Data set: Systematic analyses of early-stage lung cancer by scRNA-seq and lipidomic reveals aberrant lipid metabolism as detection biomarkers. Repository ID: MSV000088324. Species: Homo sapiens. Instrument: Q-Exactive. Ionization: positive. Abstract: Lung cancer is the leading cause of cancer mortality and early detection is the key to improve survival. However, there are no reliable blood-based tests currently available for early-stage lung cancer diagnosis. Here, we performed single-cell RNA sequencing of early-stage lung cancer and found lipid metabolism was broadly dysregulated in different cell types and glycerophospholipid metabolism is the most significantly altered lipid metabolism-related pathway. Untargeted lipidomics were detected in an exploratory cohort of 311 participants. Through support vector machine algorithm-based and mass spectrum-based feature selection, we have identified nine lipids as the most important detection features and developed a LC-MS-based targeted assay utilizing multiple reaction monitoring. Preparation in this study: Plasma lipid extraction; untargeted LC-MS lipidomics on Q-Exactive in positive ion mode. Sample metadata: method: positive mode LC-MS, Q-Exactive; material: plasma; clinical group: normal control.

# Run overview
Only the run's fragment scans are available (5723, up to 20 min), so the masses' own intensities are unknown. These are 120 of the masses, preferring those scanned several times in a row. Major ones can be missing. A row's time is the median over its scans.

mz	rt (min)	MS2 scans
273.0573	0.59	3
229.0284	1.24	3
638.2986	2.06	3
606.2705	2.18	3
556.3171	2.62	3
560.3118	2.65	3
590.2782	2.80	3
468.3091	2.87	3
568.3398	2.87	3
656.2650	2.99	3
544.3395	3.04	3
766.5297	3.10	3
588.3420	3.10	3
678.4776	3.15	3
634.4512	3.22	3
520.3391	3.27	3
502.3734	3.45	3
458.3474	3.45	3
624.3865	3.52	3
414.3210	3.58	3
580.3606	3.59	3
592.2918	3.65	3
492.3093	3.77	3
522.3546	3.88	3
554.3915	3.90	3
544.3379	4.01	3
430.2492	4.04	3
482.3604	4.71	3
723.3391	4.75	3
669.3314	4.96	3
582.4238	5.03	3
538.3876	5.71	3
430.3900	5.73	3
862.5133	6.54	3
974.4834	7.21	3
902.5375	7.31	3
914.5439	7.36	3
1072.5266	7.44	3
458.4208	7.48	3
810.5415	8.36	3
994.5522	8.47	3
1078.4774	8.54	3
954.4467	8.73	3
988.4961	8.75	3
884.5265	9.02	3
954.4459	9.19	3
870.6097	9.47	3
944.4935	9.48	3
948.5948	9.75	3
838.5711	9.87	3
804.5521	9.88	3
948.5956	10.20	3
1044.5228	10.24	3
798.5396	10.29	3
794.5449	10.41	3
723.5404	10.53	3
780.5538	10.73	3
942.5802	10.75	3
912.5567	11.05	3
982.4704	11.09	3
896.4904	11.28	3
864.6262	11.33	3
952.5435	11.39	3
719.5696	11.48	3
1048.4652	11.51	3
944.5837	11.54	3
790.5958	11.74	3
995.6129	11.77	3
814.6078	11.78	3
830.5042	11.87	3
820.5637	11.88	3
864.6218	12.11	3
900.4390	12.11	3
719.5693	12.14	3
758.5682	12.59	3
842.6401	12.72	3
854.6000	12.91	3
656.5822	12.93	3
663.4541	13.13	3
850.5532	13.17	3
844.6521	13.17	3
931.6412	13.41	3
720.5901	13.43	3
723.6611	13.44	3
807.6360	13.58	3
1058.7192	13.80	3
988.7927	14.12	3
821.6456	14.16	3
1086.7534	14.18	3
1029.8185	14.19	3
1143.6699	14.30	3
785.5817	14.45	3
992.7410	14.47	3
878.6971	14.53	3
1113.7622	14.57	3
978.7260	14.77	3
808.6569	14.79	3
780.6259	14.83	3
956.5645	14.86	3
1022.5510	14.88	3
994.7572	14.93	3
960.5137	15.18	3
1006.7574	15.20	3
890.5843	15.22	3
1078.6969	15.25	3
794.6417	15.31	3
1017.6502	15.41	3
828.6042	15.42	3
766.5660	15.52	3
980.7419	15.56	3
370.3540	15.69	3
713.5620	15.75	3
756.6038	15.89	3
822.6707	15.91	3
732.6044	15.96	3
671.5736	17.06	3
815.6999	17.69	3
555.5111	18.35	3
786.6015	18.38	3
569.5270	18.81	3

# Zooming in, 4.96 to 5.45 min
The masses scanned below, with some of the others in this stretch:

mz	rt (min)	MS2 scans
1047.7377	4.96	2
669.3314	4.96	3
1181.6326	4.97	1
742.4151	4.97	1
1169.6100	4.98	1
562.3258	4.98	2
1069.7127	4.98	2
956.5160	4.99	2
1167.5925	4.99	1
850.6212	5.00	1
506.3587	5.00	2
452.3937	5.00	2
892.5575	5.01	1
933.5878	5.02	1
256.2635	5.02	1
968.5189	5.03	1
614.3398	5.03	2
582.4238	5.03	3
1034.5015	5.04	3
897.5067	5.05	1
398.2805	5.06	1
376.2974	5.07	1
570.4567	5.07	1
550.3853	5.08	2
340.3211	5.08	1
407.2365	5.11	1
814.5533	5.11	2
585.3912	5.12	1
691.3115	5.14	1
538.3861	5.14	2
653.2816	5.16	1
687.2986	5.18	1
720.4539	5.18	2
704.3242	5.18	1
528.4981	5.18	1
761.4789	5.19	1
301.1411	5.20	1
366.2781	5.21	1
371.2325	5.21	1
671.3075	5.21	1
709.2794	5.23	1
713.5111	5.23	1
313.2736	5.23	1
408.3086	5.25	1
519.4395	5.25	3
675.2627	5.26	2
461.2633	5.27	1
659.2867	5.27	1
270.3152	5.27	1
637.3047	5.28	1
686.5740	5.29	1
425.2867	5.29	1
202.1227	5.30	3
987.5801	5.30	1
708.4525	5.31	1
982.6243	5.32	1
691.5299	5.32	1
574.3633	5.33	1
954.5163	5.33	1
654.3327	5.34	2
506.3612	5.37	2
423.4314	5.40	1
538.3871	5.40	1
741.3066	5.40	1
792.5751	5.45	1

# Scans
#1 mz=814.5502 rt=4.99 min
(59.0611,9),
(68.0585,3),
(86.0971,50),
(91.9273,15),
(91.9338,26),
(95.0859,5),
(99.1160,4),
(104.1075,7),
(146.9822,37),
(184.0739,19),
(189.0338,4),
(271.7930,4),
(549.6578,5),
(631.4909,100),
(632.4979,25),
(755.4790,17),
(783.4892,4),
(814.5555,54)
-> Likely the lipid PC 34:1;O2 (C42H82NO10P, [M+Na]+). Estimated probability 0.77.
Peak assignments: m/z 86.0971 C5H12N+; m/z 95.0859 C7H11+; m/z 104.1075 C5H14NO+; m/z 146.9822 C2H5NaO4P+; m/z 814.5555 C42H82NNaO10P+ (precursor)

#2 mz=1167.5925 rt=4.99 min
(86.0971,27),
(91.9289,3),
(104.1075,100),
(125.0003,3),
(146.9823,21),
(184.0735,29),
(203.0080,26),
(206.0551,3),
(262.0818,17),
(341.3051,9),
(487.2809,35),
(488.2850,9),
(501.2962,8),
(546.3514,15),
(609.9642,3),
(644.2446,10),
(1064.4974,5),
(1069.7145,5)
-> Low-mass fragments fit 104.1075 C5H14NO+, 86.0971 C5H12N+.

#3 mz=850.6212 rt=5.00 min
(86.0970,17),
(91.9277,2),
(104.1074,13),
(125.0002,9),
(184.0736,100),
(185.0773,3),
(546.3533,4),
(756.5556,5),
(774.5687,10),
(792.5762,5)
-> Low-mass fragments fit 104.1074 C5H14NO+, 86.0970 C5H12N+.

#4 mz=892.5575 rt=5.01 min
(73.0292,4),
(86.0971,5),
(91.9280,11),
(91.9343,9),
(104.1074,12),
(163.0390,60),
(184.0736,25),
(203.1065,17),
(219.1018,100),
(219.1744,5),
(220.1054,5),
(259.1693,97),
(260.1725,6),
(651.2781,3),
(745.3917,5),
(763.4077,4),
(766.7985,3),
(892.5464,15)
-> Low-mass fragments fit 104.1074 C5H14NO+, 86.0971 C5H12N+.

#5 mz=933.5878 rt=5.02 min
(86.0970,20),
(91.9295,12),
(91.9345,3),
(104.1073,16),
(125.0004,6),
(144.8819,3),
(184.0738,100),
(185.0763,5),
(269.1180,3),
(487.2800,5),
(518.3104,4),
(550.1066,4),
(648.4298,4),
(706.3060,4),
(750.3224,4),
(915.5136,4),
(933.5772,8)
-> Low-mass fragments fit 104.1073 C5H14NO+, 86.0970 C5H12N+.

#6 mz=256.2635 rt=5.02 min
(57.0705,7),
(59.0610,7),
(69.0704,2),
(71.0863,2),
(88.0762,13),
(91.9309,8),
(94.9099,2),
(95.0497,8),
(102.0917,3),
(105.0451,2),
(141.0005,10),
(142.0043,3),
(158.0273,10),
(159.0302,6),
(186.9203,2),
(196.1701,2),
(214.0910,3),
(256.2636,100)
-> Likely formula C16H33NO ([M+H]+, ion C16H34NO+).

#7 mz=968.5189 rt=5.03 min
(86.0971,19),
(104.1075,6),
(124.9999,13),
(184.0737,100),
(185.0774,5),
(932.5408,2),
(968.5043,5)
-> Low-mass fragments fit 104.1075 C5H14NO+, 86.0971 C5H12N+.

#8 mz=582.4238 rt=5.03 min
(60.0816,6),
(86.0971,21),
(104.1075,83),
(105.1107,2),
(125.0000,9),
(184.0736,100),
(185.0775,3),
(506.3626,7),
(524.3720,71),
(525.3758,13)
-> Low-mass fragments fit 104.1075 C5H14NO+, 86.0971 C5H12N+, 60.0816 C3H10N+.

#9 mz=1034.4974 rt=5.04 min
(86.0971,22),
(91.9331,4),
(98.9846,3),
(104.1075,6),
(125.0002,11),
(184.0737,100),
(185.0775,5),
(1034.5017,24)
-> Low-mass fragments fit 104.1075 C5H14NO+, 86.0971 C5H12N+.

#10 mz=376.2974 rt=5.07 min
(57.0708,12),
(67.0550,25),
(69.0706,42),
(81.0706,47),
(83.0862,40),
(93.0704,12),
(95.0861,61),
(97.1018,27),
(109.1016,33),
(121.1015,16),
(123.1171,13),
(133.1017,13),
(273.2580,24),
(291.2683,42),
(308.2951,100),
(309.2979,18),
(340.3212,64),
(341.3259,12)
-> Mass differences fit HCl to 340.3212. Low-mass fragments fit 133.1017 C10H13+, 123.1171 C9H15+, 121.1015 C9H13+, 109.1016 C8H13+, 97.1018 C7H13+, 95.0861 C7H11+, 93.0704 C7H9+, 83.0862 C6H11+, 81.0706 C6H9+, 69.0706 C5H9+, 67.0550 C5H7+, 57.0708 C4H9+.

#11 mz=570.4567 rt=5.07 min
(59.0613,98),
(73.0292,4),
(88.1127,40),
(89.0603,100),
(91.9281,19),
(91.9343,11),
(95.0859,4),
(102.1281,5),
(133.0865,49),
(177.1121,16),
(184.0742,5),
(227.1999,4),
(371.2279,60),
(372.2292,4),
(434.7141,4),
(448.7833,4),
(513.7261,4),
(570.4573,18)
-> Best ion formula, uncertain: C29H64NO9+. The call may need more than this one scan. Estimated probability 0.58.
Peak assignments: m/z 73.0292 C3H5O2+; m/z 89.0603 C4H9O2+; m/z 133.0865 C6H13O3+; m/z 177.1121 C8H17O4+; m/z 371.2279 C16H35O9+; m/z 570.4573 C29H64NO9+ (precursor)

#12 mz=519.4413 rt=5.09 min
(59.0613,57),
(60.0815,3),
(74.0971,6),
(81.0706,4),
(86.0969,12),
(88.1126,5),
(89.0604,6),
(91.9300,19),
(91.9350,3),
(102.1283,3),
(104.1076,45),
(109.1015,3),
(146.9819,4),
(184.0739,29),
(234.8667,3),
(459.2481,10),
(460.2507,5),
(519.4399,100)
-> Low-mass fragments fit 104.1076 C5H14NO+, 102.1283 C6H16N+, 89.0604 C4H9O2+, 88.1126 C5H14N+, 86.0969 C5H12N+, 81.0706 C6H9+, 74.0971 C4H12N+, 60.0815 C3H10N+, 59.0613 C2H7N2+.

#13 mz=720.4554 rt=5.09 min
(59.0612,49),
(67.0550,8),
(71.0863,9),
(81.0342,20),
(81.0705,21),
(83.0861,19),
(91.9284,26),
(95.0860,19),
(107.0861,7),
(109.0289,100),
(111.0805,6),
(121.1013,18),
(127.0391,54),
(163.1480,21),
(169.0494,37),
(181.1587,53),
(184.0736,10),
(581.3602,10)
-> Likely formula C36H62O13 ([M+NH4]+, ion C36H66NO13+). Estimated probability 0.77.
Peak assignments: m/z 67.0550 C5H7+; m/z 71.0863 C5H11+; m/z 81.0342 C5H5O+; m/z 81.0705 C6H9+; m/z 83.0861 C6H11+; m/z 95.0860 C7H11+; m/z 107.0861 C8H11+; m/z 109.0289 C6H5O2+; m/z 111.0805 C7H11O+; m/z 121.1013 C9H13+; m/z 127.0391 C6H7O3+; m/z 163.1480 C12H19+; m/z 169.0494 C8H9O4+; m/z 181.1587 C12H21O+

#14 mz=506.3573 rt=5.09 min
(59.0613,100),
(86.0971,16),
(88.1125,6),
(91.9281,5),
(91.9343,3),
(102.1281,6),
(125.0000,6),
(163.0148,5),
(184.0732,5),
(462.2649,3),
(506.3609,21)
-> Low-mass fragments fit 102.1281 C6H16N+, 88.1125 C5H14N+, 86.0971 C5H12N+, 59.0613 C2H7N2+.

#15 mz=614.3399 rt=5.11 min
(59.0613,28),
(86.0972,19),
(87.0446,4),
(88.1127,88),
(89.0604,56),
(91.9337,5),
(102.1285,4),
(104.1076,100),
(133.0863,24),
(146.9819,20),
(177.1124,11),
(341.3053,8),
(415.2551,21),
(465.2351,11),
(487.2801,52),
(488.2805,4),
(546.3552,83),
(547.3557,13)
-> Low-mass fragments fit 104.1076 C5H14NO+, 89.0604 C4H9O2+, 88.1127 C5H14N+, 86.0972 C5H12N+, 59.0613 C2H7N2+.

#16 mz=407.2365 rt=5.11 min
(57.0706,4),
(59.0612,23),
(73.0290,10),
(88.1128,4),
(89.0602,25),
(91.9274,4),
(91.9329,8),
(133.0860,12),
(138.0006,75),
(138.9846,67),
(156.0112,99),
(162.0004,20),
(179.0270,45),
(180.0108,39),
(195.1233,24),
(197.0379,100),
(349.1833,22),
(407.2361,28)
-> Low-mass fragments fit 89.0602 C4H9O2+, 73.0290 C3H5O2+, 59.0612 C2H7N2+.

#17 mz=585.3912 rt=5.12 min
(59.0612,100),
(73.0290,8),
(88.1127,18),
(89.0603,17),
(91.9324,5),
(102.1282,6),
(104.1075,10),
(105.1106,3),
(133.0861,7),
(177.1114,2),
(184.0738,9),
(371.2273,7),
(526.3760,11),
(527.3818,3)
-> Low-mass fragments fit 104.1075 C5H14NO+, 102.1282 C6H16N+, 89.0603 C4H9O2+, 88.1127 C5H14N+, 73.0290 C3H5O2+, 59.0612 C2H7N2+.

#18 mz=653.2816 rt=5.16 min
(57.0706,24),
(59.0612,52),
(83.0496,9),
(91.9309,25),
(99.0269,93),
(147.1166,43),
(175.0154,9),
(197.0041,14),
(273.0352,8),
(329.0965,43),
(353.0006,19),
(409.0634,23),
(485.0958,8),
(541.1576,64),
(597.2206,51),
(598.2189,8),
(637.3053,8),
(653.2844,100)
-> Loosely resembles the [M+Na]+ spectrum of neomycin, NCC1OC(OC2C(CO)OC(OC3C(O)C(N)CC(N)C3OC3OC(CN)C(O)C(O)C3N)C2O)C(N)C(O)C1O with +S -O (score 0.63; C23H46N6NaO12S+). Mass differences fit C4H8 to 597.2206. Low-mass fragments fit 59.0612 C2H7N2+, 57.0706 C4H9+.

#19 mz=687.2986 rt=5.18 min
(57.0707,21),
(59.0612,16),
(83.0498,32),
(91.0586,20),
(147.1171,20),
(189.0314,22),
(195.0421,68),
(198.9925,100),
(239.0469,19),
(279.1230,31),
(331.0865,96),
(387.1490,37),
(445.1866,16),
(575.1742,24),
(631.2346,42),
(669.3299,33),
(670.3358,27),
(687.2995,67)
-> Low-mass fragments fit 147.1171 C11H15+, 59.0612 C2H7N2+, 57.0707 C4H9+.

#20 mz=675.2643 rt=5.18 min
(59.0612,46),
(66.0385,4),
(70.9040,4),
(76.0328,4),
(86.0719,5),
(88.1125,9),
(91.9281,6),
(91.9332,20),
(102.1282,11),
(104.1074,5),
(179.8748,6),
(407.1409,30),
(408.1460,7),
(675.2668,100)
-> Low-mass fragments fit 104.1074 C5H14NO+, 102.1282 C6H16N+, 88.1125 C5H14N+, 59.0612 C2H7N2+.

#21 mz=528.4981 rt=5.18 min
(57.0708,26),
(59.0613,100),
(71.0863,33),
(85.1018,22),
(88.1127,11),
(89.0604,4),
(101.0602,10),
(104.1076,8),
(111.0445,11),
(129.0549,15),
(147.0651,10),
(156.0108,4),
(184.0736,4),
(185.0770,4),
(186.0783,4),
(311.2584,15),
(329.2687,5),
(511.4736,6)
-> Likely formula C32H62O4 ([M+NH4]+, ion C32H66NO4+). Estimated probability 0.88.
Peak assignments: m/z 57.0708 C4H9+; m/z 71.0863 C5H11+; m/z 85.1018 C6H13+; m/z 101.0602 C5H9O2+; m/z 111.0445 C6H7O2+; m/z 129.0549 C6H9O3+; m/z 147.0651 C6H11O4+; m/z 329.2687 C19H37O4+; m/z 511.4736 C32H63O4+
Chance of each structure for C32H62O4 [M+NH4]+: 16% bis(11-methyldodecyl) hexanedioate, CC(C)CCCCCCCCCCOC(=O)CCCCC(=O)OCCCCCCCCCCC(C)C; 12% ditridecyl hexanedioate, CCCCCCCCCCCCCOC(=O)CCCCC(=O)OCCCCCCCCCCCCC; 72% other

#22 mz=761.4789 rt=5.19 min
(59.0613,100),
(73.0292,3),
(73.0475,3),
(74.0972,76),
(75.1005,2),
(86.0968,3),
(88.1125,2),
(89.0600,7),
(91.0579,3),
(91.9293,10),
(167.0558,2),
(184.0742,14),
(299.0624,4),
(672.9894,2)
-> Low-mass fragments fit 89.0600 C4H9O2+, 74.0972 C4H12N+, 59.0613 C2H7N2+.

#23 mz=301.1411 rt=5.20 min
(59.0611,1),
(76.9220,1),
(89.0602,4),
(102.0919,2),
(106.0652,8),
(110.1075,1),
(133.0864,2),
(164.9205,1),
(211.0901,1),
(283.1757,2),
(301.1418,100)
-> Low-mass fragments fit 106.0652 C7H8N+, 89.0602 C4H9O2+, 59.0611 C2H7N2+.

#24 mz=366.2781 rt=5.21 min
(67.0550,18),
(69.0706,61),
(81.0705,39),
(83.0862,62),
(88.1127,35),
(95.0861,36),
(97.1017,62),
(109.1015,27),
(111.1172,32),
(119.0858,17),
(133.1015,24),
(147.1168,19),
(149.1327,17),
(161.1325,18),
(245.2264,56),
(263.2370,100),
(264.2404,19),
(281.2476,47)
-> Best ion formula, uncertain: C19H41ClNO3+. This ion alone may not settle the call. Estimated probability 0.89.
Peak assignments: m/z 67.0550 C5H7+; m/z 69.0706 C5H9+; m/z 81.0705 C6H9+; m/z 83.0862 C6H11+; m/z 95.0861 C7H11+; m/z 97.1017 C7H13+; m/z 109.1015 C8H13+; m/z 111.1172 C8H15+; m/z 119.0858 C9H11+; m/z 133.1015 C10H13+; m/z 147.1168 C11H15+; m/z 149.1327 C11H17+; m/z 161.1325 C12H17+

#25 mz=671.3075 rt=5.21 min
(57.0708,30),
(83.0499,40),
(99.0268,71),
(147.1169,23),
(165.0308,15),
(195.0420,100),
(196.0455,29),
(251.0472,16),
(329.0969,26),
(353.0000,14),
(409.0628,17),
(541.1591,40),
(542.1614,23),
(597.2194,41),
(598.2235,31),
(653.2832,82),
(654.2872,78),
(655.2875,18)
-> Mass differences fit NH3 to 654.2872. Low-mass fragments fit 147.1169 C11H15+, 83.0499 C5H7O+, 57.0708 C4H9+.

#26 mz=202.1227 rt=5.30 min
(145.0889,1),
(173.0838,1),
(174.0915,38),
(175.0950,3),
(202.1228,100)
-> Tentatively 6-ethoxy-2,4-dimethylquinoline, CCOc1ccc2nc(C)cc(C)c2c1 (C13H15NO, [M+H]+). Estimated probability 0.66.
Peak assignments: m/z 174.0915 C11H12NO+; m/z 202.1228 C13H16NO+ (precursor)
Chance of each structure for C13H15NO [M+H]+: 66% 6-ethoxy-2,4-dimethylquinoline, CCOc1ccc2nc(C)cc(C)c2c1; 34% other

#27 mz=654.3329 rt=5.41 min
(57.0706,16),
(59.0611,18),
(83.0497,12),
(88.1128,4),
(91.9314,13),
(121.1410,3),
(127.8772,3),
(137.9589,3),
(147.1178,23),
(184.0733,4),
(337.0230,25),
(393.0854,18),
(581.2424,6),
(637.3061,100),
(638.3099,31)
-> Tentatively CC(C)(C)c1ccc(OP2(=O)OCC3(CO2)COP(=O)(Oc2ccc(C(C)(C)C)cc2C(C)(C)C)OC3)c(C(C)(C)C)c1 (C33H50O8P2, [M+NH4]+). Estimated probability 0.61.
Peak assignments: m/z 57.0706 C4H9+; m/z 83.0497 C5H7O+; m/z 147.1178 C11H15+; m/z 393.0854 C15H23O8P2+; m/z 581.2424 C29H43O8P2+; m/z 637.3061 C33H51O8P2+
Chance of each structure for C33H50O8P2 [M+NH4]+: 61% CC(C)(C)c1ccc(OP2(=O)OCC3(CO2)COP(=O)(Oc2ccc(C(C)(C)C)cc2C(C)(C)C)OC3)c(C(C)(C)C)c1; 39% other

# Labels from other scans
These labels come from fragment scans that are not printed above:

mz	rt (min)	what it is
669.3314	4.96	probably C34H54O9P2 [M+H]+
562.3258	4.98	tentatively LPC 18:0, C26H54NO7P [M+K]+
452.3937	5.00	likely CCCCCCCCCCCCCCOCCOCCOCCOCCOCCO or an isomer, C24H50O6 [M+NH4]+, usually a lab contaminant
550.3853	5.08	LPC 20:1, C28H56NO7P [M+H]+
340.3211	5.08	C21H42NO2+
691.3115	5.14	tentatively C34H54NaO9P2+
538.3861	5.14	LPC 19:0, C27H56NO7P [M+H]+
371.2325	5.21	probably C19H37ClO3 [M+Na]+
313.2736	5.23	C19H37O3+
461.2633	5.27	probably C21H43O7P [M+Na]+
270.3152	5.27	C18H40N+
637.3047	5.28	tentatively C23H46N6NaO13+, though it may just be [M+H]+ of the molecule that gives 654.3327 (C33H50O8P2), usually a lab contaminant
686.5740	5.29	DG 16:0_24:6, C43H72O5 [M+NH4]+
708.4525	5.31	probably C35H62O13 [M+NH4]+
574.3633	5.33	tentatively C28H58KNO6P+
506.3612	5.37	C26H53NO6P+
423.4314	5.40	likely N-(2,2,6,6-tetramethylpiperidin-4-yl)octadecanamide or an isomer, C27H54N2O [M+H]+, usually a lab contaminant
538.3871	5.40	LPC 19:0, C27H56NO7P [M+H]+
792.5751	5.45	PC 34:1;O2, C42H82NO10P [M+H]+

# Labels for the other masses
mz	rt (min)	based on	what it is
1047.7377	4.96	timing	probably [2M+H]+ of the molecule that gives 562.3258 (tentatively LPC 18:0)
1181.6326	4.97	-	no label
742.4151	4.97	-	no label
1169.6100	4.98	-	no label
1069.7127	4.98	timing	probably [2M+Na]+ of the molecule that gives 562.3258 (tentatively LPC 18:0)
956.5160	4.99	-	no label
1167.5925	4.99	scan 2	no label
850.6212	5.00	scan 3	no label
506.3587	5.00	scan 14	no label
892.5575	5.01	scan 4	no label
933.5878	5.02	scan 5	no label
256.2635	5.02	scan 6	probably C16H33NO [M+H]+
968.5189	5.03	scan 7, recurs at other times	no label (perhaps background, or a peak's tail)
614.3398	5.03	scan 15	no label
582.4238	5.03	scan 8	no label
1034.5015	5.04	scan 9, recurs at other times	no label (perhaps background, or a peak's tail)
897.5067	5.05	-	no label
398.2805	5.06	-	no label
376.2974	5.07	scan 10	no label
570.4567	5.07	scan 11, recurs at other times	tentatively C29H64NO9+ (perhaps background, or a peak's tail)
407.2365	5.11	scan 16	no label
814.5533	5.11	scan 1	likely PC 34:1;O2, C42H82NO10P [M+Na]+
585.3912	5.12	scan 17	no label
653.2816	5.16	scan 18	no label
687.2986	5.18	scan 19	no label
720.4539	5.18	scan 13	probably C36H62O13 [M+NH4]+
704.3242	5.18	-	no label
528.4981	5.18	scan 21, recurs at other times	probably C32H62O4 [M+NH4]+ (perhaps background, or a peak's tail)
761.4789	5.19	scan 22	no label
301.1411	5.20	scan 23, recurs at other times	no label (perhaps background, or a peak's tail)
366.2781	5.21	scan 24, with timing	probably [M+NH4]+ of the molecule that gives 371.2325 (C19H37ClO3)
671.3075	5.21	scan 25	no label
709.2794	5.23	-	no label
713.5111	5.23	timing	probably [M+2Na-H]+ of the molecule that gives 686.5740 (DG 16:0_24:6)
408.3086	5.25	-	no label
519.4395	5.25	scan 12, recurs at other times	no label (perhaps background, or a peak's tail)
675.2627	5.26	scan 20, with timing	probably [M+K]+ of the molecule that gives 654.3327 (C33H50O8P2), usually a lab contaminant
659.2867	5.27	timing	probably [M+Na]+ of the molecule that gives 654.3327 (C33H50O8P2), usually a lab contaminant
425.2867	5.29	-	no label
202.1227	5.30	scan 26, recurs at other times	tentatively 6-ethoxy-2,4-dimethylquinoline, C13H15NO [M+H]+ (perhaps background, or a peak's tail)
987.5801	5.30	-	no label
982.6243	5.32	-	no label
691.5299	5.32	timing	probably [M+Na]+ of the molecule that gives 686.5740 (DG 16:0_24:6)
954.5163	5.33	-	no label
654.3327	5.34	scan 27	tentatively CC(C)(C)c1ccc(OP2(=O)OCC3(CO2)COP(=O)(Oc2ccc(C(C)(C)C)cc2C(C)(C)C)OC3)c(C(C)(C)C)c1, C33H50O8P2 [M+NH4]+, usually a lab contaminant
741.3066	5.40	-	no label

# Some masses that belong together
- At 4.98 min, 3 masses probably come from one molecule, tentatively LPC 18:0 (C26H54NO7P): 562.3258 [M+K]+, 1047.7377 [2M+H]+ and 1069.7127 [2M+Na]+.
- At 5.21 min, 2 masses probably come from one molecule, C19H37ClO3: 371.2325 [M+Na]+ and 366.2781 [M+NH4]+.
- At 5.29 min, 3 masses probably come from one molecule, DG 16:0_24:6 (C43H72O5): 686.5740 [M+NH4]+, 691.5299 [M+Na]+ and 713.5111 [M+2Na-H]+.
- At 5.34 min, 3 masses probably come from one molecule, tentatively CC(C)(C)c1ccc(OP2(=O)OCC3(CO2)COP(=O)(Oc2ccc(C(C)(C)C)cc2C(C)(C)C)OC3)c(C(C)(C)C)c1 (C33H50O8P2), usually a lab contaminant: 654.3327 [M+NH4]+, 659.2867 [M+Na]+ and 675.2627 [M+K]+.